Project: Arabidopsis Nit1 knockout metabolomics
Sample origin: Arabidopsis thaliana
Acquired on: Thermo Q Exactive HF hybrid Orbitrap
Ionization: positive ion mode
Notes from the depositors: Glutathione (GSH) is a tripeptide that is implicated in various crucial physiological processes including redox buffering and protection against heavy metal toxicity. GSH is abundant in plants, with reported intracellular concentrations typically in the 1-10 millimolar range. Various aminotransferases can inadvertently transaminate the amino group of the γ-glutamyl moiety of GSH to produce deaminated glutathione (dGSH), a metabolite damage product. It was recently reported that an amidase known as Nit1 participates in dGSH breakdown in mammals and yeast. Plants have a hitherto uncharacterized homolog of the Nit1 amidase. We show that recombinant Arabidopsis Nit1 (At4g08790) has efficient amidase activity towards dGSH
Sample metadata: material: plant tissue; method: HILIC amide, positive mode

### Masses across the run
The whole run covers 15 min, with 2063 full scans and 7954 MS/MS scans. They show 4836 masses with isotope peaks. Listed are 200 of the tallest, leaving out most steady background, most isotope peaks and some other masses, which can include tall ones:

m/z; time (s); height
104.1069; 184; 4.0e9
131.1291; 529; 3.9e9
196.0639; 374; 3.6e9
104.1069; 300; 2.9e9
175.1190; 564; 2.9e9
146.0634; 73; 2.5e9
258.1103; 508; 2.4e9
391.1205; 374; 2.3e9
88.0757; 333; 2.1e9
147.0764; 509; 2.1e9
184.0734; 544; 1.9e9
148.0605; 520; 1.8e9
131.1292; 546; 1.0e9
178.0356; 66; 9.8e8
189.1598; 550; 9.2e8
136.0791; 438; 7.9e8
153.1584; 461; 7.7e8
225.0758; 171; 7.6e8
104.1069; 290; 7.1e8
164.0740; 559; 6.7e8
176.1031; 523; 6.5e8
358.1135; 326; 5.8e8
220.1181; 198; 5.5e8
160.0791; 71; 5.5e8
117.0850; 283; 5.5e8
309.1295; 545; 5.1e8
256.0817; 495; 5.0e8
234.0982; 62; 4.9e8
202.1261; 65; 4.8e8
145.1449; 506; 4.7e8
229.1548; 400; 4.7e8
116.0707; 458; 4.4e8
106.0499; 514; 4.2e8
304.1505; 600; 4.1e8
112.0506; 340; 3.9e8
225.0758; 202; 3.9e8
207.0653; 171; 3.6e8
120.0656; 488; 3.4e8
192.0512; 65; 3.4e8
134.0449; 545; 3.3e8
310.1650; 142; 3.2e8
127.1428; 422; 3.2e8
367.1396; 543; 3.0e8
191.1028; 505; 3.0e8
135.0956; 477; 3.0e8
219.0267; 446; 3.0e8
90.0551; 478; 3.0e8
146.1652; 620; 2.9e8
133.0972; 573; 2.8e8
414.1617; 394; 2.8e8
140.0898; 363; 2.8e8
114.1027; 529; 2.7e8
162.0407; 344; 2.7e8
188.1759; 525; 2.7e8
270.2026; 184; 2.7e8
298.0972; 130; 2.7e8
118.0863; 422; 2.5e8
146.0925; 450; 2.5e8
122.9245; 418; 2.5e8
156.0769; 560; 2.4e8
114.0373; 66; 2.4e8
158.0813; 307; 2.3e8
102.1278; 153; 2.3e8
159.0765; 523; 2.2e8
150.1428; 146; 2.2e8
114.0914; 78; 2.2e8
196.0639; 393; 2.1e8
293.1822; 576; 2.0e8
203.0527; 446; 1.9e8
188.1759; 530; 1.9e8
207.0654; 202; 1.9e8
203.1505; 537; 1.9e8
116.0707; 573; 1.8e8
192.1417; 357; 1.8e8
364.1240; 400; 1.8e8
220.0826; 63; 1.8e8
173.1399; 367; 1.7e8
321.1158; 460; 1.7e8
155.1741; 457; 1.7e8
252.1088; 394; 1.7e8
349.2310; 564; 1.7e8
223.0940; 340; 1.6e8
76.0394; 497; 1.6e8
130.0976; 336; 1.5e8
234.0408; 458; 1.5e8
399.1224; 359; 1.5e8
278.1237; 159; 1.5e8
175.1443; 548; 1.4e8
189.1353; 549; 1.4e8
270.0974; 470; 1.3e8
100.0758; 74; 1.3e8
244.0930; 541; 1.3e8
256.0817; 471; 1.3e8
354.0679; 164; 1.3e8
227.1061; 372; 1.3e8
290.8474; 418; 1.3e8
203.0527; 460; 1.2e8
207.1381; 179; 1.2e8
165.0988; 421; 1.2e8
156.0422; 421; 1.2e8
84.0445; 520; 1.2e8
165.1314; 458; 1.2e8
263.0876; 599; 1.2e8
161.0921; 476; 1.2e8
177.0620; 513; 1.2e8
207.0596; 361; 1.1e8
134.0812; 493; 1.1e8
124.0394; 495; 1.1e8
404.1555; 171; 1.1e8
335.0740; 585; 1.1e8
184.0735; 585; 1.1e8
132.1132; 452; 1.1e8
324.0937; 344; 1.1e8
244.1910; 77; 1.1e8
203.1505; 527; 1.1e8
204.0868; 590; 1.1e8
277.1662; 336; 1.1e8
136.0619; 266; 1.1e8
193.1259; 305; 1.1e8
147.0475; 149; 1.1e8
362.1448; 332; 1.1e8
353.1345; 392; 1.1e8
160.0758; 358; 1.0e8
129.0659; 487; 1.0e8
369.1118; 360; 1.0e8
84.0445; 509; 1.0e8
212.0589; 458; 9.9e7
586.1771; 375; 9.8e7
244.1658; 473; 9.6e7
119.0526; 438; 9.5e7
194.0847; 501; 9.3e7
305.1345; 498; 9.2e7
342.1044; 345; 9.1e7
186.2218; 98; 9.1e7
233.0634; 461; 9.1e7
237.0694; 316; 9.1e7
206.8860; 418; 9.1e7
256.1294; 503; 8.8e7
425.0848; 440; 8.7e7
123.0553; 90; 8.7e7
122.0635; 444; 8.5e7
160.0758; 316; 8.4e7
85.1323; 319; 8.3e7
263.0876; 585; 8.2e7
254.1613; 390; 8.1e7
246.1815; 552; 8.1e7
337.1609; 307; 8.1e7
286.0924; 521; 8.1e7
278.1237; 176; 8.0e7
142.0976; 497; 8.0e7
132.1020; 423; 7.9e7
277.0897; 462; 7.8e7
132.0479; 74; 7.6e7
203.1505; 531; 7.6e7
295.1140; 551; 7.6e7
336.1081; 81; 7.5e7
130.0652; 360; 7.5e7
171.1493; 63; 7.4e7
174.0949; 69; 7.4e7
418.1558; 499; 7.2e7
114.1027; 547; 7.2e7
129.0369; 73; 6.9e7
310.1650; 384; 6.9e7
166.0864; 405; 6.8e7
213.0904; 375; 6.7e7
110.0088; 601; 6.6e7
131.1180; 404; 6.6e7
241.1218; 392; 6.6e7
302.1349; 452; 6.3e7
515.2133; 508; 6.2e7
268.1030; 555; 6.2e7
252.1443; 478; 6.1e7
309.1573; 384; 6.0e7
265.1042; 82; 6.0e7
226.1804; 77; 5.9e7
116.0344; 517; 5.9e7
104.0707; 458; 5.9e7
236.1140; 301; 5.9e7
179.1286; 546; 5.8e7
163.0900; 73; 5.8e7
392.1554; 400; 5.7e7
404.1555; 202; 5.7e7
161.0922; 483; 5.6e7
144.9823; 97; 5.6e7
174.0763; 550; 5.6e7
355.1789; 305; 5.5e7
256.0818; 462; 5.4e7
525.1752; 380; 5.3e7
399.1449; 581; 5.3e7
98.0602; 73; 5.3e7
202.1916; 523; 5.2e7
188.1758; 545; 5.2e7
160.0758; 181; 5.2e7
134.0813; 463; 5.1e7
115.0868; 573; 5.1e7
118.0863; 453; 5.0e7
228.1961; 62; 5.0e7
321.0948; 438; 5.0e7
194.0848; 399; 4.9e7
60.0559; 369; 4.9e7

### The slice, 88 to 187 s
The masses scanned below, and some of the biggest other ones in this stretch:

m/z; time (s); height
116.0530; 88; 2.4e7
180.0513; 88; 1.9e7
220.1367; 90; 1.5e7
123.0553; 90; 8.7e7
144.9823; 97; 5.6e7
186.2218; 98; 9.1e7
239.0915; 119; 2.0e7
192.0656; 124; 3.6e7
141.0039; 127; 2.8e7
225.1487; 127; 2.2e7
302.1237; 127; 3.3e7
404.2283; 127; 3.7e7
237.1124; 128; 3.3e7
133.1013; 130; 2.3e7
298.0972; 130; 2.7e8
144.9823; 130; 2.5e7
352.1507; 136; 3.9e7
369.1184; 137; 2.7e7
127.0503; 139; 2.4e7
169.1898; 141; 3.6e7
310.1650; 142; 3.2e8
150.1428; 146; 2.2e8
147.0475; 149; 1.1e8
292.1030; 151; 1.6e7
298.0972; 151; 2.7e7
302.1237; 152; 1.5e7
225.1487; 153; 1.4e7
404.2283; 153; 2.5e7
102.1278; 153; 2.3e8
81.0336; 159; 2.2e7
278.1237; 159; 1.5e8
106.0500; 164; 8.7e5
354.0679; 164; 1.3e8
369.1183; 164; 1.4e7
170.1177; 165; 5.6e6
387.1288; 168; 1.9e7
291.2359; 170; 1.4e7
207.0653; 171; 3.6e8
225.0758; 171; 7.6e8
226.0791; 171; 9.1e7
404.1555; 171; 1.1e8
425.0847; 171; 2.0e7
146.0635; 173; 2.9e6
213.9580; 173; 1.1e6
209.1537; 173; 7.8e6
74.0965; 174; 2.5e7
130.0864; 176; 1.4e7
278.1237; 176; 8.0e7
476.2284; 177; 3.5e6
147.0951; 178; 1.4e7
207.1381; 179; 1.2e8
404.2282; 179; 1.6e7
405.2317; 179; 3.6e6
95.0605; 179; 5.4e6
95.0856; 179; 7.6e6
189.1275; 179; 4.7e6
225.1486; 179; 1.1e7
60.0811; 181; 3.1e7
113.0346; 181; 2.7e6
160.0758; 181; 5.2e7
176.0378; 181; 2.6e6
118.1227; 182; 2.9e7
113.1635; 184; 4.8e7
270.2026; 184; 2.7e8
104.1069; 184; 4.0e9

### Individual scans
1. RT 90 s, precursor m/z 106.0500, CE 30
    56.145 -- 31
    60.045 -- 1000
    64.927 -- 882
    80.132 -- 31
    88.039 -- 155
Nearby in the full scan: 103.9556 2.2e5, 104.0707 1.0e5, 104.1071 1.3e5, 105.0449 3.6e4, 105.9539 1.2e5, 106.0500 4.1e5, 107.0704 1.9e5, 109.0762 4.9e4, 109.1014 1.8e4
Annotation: Ion C3H8NO3+, likely [M+H]+ of C3H7NO3; structure open. Estimated probability 0.97. Class: Carboxylic acids and derivatives.
Peaks: 60.045 = C2H6NO+ (loss of CH2O2); 88.039 = C3H6NO2+ (loss of H2O)
Ranked candidates for C3H7NO3 [M+H]+: SERINE, NC(CO)C(=O)O: 0.40; none of these: 0.60

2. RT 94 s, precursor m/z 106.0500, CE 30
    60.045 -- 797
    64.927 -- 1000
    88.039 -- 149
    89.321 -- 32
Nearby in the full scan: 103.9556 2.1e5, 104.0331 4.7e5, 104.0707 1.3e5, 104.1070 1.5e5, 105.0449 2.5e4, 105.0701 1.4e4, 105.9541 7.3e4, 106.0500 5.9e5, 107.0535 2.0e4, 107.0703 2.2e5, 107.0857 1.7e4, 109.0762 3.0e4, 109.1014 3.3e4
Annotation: Ion C3H8NO3+, likely [M+H]+ of C3H7NO3; structure open. Some main peaks are unassigned, so the spectrum may be mixed.

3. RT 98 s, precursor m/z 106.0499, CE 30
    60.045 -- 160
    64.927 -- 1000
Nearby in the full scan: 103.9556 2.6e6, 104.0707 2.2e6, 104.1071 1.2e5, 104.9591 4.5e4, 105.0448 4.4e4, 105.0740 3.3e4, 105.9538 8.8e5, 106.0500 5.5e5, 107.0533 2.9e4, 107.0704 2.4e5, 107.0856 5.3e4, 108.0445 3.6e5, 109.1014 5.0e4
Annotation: Ion C3H8NO3+, likely [M+H]+ of C3H7NO3; structure open. Some main peaks are unassigned, so the spectrum may be mixed. The spectrum may be mixed.

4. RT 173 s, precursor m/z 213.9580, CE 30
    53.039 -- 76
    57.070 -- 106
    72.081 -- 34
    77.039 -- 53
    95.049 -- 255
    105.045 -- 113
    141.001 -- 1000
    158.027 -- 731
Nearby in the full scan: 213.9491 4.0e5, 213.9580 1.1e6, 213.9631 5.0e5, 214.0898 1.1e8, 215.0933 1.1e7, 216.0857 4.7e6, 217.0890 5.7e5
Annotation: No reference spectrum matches. No formula scored well. The spectrum may be mixed.

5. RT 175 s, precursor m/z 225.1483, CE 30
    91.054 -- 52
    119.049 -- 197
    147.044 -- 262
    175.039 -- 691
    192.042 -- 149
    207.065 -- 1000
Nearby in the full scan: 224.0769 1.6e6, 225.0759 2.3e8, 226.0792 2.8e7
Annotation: Best ion formula, uncertain: C13H21O3+. This ion alone may not settle the call. Some main peaks are unassigned, so the spectrum may be mixed. The spectrum may be mixed.

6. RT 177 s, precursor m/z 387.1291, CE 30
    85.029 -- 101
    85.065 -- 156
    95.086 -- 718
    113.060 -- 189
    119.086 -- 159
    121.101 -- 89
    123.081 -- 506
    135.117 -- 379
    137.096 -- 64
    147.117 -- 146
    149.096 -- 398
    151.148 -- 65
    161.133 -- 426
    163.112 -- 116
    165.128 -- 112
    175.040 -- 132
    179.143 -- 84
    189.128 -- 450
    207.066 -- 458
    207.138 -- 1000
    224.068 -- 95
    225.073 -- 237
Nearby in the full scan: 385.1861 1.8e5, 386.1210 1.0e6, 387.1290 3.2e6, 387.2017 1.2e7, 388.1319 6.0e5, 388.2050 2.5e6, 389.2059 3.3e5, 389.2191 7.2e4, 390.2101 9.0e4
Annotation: [M+H]+ of C17H22O10; a weak lead is Sinapoylhexoside, COc1cc(C=CC(=O)OC2OC(CO)C(O)C(O)C2O)cc(OC)c1O or something close to it. Estimated probability 0.57. The spectrum may be mixed.
Peaks: 85.029 = C4H5O2+; 85.065 = C5H9O+; 95.086 = C7H11+; 113.060 = C6H9O2+; 119.086 = C9H11+; 121.101 = C9H13+; 123.081 = C8H11O+; 135.117 = C10H15+; 137.096 = C9H13O+; 147.117 = C11H15+; 149.096 = C10H13O+; 151.148 = C11H19+; 161.133 = C12H17+; 163.112 = C11H15O+; 165.128 = C11H17O+; 175.040 = C10H7O3+; 179.143 = C12H19O+; 189.128 = C13H17O+; 207.066 = C11H11O4+; 207.138 = C13H19O2+

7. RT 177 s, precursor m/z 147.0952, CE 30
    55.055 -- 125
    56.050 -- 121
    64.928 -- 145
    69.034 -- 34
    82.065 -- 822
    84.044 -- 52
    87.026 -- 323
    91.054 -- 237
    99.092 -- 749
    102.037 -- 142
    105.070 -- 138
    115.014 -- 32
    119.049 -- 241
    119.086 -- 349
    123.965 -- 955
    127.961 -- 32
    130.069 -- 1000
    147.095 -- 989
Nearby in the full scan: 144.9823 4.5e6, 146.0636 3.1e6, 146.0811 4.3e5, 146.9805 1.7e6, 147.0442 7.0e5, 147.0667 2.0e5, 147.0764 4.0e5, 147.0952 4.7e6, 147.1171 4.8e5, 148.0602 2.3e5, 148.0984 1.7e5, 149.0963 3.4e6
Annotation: Ion C6H15N2S+, likely [M+H]+ of C6H14N2S; structure open. Estimated probability 0.83.
Peaks: 55.055 = C4H7+ (loss of C2H8N2S); 56.050 = C3H6N+ (loss of C3H9NS); 82.065 = C5H8N+; 87.026 = C4H7S+ (loss of C2H8N2); 99.092 = C5H11N2+ (loss of CH4S); 102.037 = C4H8NS+ (loss of C2H7N); 130.069 = C6H12NS+ (loss of NH3); 147.095 = C6H15N2S+ precursor
Ranked candidates for C6H14N2S [M+H]+: 5-methylsulfanylpentanimidamide, CSCCCCC(=N)N: 0.16; 4-methylsulfanylpiperidin-1-amine, CSC1CCN(N)CC1: 0.04; none of these: 0.80

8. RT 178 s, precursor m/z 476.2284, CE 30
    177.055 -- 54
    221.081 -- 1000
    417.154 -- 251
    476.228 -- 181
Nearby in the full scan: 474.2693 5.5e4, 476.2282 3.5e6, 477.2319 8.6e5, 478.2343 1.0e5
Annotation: Best ion formula, uncertain: C25H34NO8+. Estimated probability 0.62.
Peaks: 177.055 = C10H9O3+; 221.081 = C12H13O4+; 417.154 = C22H25O8+ (loss of C3H9N); 476.228 = C25H34NO8+ precursor

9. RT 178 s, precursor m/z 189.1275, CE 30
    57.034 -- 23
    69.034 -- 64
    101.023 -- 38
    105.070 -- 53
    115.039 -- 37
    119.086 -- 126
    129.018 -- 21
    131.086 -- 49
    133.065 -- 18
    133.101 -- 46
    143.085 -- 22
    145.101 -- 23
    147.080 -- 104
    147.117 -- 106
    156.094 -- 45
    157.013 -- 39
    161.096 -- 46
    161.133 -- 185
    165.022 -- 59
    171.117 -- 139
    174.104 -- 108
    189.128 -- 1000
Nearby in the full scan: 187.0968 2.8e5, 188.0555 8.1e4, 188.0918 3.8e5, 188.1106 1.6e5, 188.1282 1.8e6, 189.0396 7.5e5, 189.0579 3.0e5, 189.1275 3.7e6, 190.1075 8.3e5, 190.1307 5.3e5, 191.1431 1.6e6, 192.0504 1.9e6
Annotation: Ion formula C13H17O+; adduct and structure open. May be an in-source fragment. Estimated probability 0.99.
Peaks: 57.034 = C3H5O+; 69.034 = C4H5O+; 105.070 = C8H9+ (loss of C5H8O); 119.086 = C9H11+ (loss of C4H6O); 131.086 = C10H11+ (loss of C3H6O); 133.065 = C9H9O+ (loss of C4H8); 133.101 = C10H13+ (loss of C3H4O); 143.085 = C11H11+ (loss of C2H6O); 145.101 = C11H13+ (loss of C2H4O); 147.080 = C10H11O+ (loss of C3H6); 147.117 = C11H15+ (loss of C2H2O); 156.094 = C12H12+•; 161.096 = C11H13O+ (loss of C2H4); 161.133 = C12H17+ (loss of CO); 171.117 = C13H15+ (loss of H2O); 174.104 = C12H14O+•; 189.128 = C13H17O+ precursor

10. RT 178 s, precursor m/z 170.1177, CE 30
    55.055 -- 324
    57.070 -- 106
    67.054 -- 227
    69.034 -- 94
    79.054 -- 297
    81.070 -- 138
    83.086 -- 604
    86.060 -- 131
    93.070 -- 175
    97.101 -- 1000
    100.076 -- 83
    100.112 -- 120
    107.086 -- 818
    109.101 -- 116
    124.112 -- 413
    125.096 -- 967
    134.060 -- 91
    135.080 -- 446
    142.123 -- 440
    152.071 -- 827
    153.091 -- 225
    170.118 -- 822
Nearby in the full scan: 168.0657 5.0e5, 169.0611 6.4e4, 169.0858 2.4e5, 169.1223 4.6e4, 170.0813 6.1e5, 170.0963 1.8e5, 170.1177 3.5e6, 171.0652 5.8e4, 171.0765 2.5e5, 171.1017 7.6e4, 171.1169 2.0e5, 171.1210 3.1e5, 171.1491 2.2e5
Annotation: Ion formula C9H16NO2+; adduct and structure open. Estimated probability 1.00.
Peaks: 55.055 = C4H7+; 57.070 = C4H9+; 67.054 = C5H7+; 69.034 = C4H5O+; 79.054 = C6H7+ (loss of C3H9NO2); 81.070 = C6H9+ (loss of C3H7NO2); 83.086 = C6H11+ (loss of C3H5NO2); 86.060 = C4H8NO+ (loss of C5H8O); 93.070 = C7H9+ (loss of C2H7NO2); 97.101 = C7H13+ (loss of C2H3NO2); 100.076 = C5H10NO+ (loss of C4H6O); 100.112 = C6H14N+ (loss of C3H2O2); 107.086 = C8H11+ (loss of CH5NO2); 109.101 = C8H13+ (loss of CH3NO2); 124.112 = C8H14N+ (loss of CH2O2); 125.096 = C8H13O+ (loss of CH3NO); 135.080 = C9H11O+ (loss of H2O + NH3); 142.123 = C8H16NO+ (loss of CO); 153.091 = C9H13O2+ (loss of NH3); 170.118 = C9H16NO2+ precursor

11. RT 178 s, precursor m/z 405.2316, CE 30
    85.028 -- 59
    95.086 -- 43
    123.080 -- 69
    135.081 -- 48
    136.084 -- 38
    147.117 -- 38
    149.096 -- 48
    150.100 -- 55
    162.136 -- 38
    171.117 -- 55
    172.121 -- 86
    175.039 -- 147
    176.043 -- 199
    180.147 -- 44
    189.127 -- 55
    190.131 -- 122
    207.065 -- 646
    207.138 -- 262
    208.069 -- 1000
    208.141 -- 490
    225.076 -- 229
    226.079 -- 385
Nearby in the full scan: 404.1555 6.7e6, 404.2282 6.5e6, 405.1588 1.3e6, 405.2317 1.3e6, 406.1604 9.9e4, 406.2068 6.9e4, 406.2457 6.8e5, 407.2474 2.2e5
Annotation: Ion formula C19H34NO8+; adduct and structure open. The selected precursor is its M+1 isotope peak.

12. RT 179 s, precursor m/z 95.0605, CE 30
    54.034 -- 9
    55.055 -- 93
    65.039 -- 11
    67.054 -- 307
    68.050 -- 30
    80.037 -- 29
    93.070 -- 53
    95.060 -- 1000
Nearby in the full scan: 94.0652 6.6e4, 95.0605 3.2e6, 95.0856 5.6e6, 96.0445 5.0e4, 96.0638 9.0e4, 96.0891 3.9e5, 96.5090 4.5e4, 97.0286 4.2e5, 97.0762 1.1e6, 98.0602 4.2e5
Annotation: Ion C5H7N2+, likely [M+H]+ of C5H6N2; structure open. The spectrum may be mixed.

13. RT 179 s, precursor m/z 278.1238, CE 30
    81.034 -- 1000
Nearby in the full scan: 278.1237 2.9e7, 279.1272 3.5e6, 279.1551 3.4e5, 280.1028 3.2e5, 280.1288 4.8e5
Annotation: Ion C11H20NO7+, likely [M+NH4]+ of C11H16O7; structure open. Estimated probability 0.91. Class: Organooxygen compounds.
Peaks: 81.034 = C5H5O+
Ranked candidates for C11H16O7 [M+NH4]+: 2-(furan-2-ylmethoxy)-6-(hydroxymethyl)oxane-3,4,5-triol, OCC1OC(OCc2ccco2)C(O)C(O)C1O (in silico): 0.19; beta-Furfuryl-beta-glucoside, OCC1OC(OCc2ccoc2)C(O)C(O)C1O: 0.06; none of these: 0.75

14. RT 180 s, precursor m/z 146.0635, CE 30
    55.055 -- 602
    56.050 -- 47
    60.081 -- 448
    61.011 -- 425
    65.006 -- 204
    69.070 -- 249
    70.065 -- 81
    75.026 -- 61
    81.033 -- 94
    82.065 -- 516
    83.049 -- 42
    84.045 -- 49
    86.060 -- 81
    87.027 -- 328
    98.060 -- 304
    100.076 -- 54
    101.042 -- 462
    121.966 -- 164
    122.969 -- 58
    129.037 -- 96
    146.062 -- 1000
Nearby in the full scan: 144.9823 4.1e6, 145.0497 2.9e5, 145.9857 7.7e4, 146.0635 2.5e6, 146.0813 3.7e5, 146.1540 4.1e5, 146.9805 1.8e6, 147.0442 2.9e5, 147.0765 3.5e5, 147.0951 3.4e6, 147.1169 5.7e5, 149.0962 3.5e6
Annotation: Ion formula C6H12NOS+; adduct and structure open. Estimated probability 1.00.
Peaks: 55.055 = C4H7+ (loss of C2H5NOS); 56.050 = C3H6N+ (loss of C3H6OS); 60.081 = C3H10N+ (loss of C3H2OS); 61.011 = C2H5S+ (loss of C4H7NO); 65.006 = CH5OS+ (loss of C5H7N); 69.070 = C5H9+ (loss of CH3NOS); 70.065 = C4H8N+ (loss of C2H4OS); 75.026 = C3H7S+ (loss of C3H5NO); 81.033 = C5H5O+; 82.065 = C5H8N+ (loss of CH4OS); 83.049 = C5H7O+ (loss of CH5NS); 84.045 = C4H6NO+ (loss of C2H6S); 86.060 = C4H8NO+ (loss of C2H4S); 87.027 = C4H7S+ (loss of C2H5NO); 98.060 = C5H8NO+ (loss of CH4S); 100.076 = C5H10NO+ (loss of CH2S); 101.042 = C5H9S+ (loss of CH3NO); 129.037 = C6H9OS+ (loss of NH3); 146.062 = C6H12NOS+ precursor

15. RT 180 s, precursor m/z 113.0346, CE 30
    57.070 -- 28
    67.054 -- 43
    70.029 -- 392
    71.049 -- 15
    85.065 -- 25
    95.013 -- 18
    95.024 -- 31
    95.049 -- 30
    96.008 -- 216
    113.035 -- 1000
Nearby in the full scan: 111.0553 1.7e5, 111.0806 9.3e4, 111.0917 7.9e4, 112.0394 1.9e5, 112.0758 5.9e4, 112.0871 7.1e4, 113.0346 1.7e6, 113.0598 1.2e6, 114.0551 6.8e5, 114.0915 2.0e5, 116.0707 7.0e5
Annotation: [M+H]+ of C4H4N2O2, probably Uracil, O=c1cc[nH]c(=O)[nH]1. Estimated probability 0.80.
Peaks: 70.029 = C3H4NO+ (loss of HNCO); 95.024 = C4H3N2O+ (loss of H2O); 96.008 = C4H2NO2+ (loss of NH3); 113.035 = C4H5N2O2+ precursor
Ranked candidates for C4H4N2O2 [M+H]+: Uracil, O=c1cc[nH]c(=O)[nH]1: 0.80; none of these: 0.20

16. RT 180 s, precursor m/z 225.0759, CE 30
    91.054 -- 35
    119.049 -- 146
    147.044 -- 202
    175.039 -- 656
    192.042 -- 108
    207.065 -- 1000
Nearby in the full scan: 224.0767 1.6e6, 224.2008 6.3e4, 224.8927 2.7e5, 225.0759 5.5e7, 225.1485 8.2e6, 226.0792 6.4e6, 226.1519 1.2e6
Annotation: [M+H]+ of Sinapic acid (C11H12O5); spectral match. COc1cc(C=CC(=O)O)cc(OC)c1O. Compound class: Phenylpropanoids and polyketides > Cinnamic acids and derivatives.
Peaks: 91.054 = C7H7+ benzyl/tropylium; 119.049 = C8H7O+; 147.044 = C9H7O2+ coumaroyl acylium; 175.039 = C10H7O3+; 192.042 = C10H8O4+•; 207.065 = C11H11O4+ (loss of H2O)

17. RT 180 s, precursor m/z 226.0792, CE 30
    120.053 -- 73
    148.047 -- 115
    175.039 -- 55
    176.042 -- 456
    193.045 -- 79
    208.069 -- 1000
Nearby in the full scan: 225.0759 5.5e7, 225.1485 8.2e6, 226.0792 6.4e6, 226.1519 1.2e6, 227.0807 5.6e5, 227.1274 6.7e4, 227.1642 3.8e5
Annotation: Ion formula C11H13O5+; adduct and structure open. The selected precursor is its M+1 isotope peak.

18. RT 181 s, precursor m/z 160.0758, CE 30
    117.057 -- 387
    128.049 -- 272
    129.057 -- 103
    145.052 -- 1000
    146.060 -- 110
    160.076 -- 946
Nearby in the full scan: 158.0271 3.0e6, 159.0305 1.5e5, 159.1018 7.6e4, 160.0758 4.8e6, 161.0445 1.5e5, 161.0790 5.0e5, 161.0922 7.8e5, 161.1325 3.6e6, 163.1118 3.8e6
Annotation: Ion formula C10H10NO+; adduct and structure open. May be an in-source fragment. Estimated probability 0.99.
Peaks: 117.057 = C8H7N+•; 128.049 = C9H6N+ (loss of CH4O); 129.057 = C9H7N+•; 145.052 = C9H7NO+•; 146.060 = C9H8NO+ (loss of CH2); 160.076 = C10H10NO+ precursor

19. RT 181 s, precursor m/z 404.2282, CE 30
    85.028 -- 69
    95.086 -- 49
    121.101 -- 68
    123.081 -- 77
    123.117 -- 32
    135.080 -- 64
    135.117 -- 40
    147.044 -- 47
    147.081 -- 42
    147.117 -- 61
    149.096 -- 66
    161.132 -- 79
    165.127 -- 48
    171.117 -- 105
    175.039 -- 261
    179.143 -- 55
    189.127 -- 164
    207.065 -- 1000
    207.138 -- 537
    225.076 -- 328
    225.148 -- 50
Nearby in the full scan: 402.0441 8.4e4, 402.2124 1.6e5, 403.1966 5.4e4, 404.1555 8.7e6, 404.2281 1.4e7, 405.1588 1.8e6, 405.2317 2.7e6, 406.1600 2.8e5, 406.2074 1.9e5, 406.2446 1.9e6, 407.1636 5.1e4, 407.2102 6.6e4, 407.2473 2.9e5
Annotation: Ion C19H34NO8+, likely [M+NH4]+ of C19H30O8; structure open. Estimated probability 0.94.
Peaks: 85.028 = C4H5O2+; 95.086 = C7H11+; 121.101 = C9H13+; 123.081 = C8H11O+; 135.080 = C9H11O+; 135.117 = C10H15+; 147.044 = C9H7O2+; 147.081 = C10H11O+; 147.117 = C11H15+; 149.096 = C10H13O+; 161.132 = C12H17+; 165.127 = C11H17O+; 171.117 = C13H15+; 175.039 = C10H7O3+; 179.143 = C12H19O+; 189.127 = C13H17O+; 207.065 = C11H11O4+; 207.138 = C13H19O2+

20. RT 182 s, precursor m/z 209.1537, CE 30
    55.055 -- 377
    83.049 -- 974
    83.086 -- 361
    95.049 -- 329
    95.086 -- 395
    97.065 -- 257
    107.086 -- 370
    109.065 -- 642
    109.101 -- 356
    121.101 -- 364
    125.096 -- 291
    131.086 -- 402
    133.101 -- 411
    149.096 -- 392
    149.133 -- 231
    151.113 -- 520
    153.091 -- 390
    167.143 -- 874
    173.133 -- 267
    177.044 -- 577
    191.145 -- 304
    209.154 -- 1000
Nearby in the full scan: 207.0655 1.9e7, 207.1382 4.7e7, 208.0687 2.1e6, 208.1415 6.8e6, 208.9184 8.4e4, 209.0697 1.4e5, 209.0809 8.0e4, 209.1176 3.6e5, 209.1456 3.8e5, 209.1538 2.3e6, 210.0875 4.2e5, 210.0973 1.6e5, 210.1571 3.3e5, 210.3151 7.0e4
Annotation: Ion formula C13H21O2+; adduct and structure open. Estimated probability 1.00.
Peaks: 55.055 = C4H7+; 83.049 = C5H7O+; 83.086 = C6H11+; 95.049 = C6H7O+; 95.086 = C7H11+; 97.065 = C6H9O+; 107.086 = C8H11+; 109.065 = C7H9O+; 109.101 = C8H13+; 121.101 = C9H13+ (loss of C4H8O2); 125.096 = C8H13O+ (loss of C5H8O); 131.086 = C10H11+; 133.101 = C10H13+ (loss of C3H8O2); 149.096 = C10H13O+ (loss of C3H8O); 149.133 = C11H17+ (loss of C2H4O2); 151.113 = C10H15O+ (loss of C3H6O); 153.091 = C9H13O2+ (loss of C4H8); 167.143 = C11H19O+ (loss of C2H2O); 173.133 = C13H17+ (loss of 2 H2O); 209.154 = C13H21O2+ precursor

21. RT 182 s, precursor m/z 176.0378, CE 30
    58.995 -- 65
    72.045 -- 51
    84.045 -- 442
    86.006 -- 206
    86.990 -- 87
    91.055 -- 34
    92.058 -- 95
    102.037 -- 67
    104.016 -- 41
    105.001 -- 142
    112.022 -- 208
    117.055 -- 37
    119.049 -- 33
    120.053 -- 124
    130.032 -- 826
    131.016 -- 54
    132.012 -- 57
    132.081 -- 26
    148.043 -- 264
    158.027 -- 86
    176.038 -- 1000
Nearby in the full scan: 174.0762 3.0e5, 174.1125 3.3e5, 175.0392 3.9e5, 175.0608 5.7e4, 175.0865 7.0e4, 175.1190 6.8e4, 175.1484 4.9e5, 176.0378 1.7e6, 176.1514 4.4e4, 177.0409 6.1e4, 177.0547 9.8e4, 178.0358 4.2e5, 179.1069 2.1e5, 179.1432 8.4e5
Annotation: Ion formula C6H10NO3S+; adduct and structure open. Estimated probability 1.00.
Peaks: 58.995 = C2H3S+; 72.045 = C3H6NO+; 84.045 = C4H6NO+ (loss of C2H4O2S); 86.006 = C3H4NS+ (loss of C3H6O3); 86.990 = C3H3OS+ (loss of C3H7NO2); 102.037 = C4H8NS+ (loss of C2H2O3); 104.016 = C3H6NOS+ (loss of C3H4O2); 105.001 = C3H5O2S+ (loss of C3H5NO); 112.022 = C5H6NS+ (loss of CH2O2 + H2O); 117.055 = C5H9O3+ (loss of CHNS); 130.032 = C5H8NOS+ (loss of CH2O2); 131.016 = C5H7O2S+ (loss of CH3NO); 132.012 = C4H6NO2S+ (loss of C2H4O); 148.043 = C5H10NO2S+ (loss of CO); 158.027 = C6H8NO2S+ (loss of H2O); 176.038 = C6H10NO3S+ precursor

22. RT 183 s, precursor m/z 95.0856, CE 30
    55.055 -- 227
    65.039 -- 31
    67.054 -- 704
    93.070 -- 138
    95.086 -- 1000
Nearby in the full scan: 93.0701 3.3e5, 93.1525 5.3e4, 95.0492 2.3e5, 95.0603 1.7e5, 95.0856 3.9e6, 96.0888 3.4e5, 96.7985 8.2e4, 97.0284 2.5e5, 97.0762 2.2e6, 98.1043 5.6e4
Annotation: Ion formula C7H11+; adduct and structure open. Estimated probability 1.00.
Peaks: 55.055 = C4H7+ (loss of C3H4); 65.039 = C5H5+ (loss of C2H6); 67.054 = C5H7+ (loss of C2H4); 95.086 = C7H11+ precursor

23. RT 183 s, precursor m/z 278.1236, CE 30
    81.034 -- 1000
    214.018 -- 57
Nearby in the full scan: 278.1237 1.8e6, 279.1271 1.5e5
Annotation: Ion formula C11H20NO7+; adduct and structure open. Estimated probability 0.97.
Peaks: 81.034 = C5H5O+

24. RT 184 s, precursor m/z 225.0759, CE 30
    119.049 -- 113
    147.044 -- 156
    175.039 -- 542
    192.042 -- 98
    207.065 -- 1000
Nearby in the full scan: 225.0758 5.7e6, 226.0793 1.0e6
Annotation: Sinapic acid, C11H12O5, [M+H]+, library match (level 2). SMILES COc1cc(C=CC(=O)O)cc(OC)c1O.
Peaks: 119.049 = C8H7O+; 147.044 = C9H7O2+ coumaroyl acylium; 175.039 = C10H7O3+; 207.065 = C11H11O4+ (loss of H2O)

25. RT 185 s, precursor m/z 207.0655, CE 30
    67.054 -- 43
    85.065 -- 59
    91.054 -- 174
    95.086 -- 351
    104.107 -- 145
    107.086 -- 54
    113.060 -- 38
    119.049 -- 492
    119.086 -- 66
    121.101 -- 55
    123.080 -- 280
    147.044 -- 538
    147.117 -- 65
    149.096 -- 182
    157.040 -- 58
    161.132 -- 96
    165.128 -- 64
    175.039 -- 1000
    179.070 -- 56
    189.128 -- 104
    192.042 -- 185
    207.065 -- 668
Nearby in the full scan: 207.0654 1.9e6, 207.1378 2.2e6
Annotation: Appears at about the same time as scan 16, and together they fit one molecule, C11H12O5, as [M+H]+ there and [M+H-H2O]+ here. So this ion is probably C11H11O4+.
Peaks: 67.054 = C5H7+; 91.054 = C7H7+; 107.086 = C8H11+ (loss of C3O4); 119.049 = C8H7O+ (loss of C3H4O3); 119.086 = C9H11+ (loss of C2O4); 123.080 = C8H11O+ (loss of C3O3); 147.044 = C9H7O2+ (loss of C2H4O2); 175.039 = C10H7O3+ (loss of CH4O); 179.070 = C10H11O3+ (loss of CO); 192.042 = C10H8O4+•; 207.065 = C11H11O4+ precursor

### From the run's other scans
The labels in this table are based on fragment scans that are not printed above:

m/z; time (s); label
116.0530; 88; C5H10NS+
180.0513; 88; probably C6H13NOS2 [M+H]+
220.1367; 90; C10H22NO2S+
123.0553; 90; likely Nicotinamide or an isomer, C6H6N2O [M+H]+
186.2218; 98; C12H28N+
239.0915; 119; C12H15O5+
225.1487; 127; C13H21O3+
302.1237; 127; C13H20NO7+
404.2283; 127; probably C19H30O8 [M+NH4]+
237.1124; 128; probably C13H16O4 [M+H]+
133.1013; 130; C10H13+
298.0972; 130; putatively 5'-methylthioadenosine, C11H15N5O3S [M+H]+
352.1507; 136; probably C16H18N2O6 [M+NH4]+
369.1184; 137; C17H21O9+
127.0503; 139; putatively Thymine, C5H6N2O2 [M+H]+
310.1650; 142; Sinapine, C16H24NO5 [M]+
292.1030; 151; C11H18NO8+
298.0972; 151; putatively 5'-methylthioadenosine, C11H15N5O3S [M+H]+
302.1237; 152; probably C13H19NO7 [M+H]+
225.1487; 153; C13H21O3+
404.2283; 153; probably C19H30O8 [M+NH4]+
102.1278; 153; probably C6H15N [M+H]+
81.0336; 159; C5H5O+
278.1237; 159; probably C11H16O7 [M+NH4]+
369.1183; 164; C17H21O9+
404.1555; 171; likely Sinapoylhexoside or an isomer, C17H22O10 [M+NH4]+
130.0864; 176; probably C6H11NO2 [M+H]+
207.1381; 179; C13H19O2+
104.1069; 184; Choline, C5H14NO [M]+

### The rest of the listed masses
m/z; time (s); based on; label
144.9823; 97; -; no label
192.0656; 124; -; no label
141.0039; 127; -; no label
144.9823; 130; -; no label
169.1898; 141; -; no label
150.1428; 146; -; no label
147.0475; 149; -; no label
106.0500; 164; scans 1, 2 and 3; probably C3H7NO3 [M+H]+
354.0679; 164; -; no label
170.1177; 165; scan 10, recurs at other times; C9H16NO2+ (perhaps background, or a peak's tail)
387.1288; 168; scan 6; tentatively Sinapoylhexoside or an isomer, C17H22O10 [M+H]+ (the spectrum may be mixed)
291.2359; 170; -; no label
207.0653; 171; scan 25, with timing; probably [M+H-H2O]+ of the molecule that gives 225.0758 (putatively Sinapic acid)
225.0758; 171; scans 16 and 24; putatively Sinapic acid, C11H12O5 [M+H]+
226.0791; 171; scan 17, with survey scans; probably an isotope peak of 225.0758
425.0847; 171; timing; probably [M+K]+ of the molecule that gives 404.1555 (likely Sinapoylhexoside or an isomer)
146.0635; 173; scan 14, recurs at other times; C6H12NOS+ (perhaps background, or a peak's tail)
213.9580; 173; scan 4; no label
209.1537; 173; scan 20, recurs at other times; C13H21O2+ (perhaps background, or a peak's tail)
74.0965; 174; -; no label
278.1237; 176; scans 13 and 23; probably C11H16O7 [M+NH4]+
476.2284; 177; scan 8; tentatively C25H34NO8+
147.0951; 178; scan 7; probably C6H14N2S [M+H]+
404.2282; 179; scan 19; probably C19H30O8 [M+NH4]+
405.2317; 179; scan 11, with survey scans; probably an isotope peak of 404.2282
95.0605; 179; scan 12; probably C5H6N2 [M+H]+ (the spectrum may be mixed)
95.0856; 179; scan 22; C7H11+
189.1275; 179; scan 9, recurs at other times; C13H17O+ (perhaps background, or a peak's tail)
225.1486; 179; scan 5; tentatively C13H21O3+ (the spectrum may be mixed)
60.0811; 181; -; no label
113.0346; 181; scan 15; likely Uracil, C4H4N2O2 [M+H]+
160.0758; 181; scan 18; C10H10NO+
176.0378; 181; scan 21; C6H10NO3S+
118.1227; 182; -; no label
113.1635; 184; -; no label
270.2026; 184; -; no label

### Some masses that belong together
- At 171 s, 2 masses probably come from one molecule, putatively Sinapic acid (C11H12O5): 225.0758 [M+H]+ and 207.0653 [M+H-H2O]+.
- At 171 s, 2 masses probably come from one molecule, likely Sinapoylhexoside or an isomer (C17H22O10): 404.1555 [M+NH4]+ and 425.0847 [M+K]+.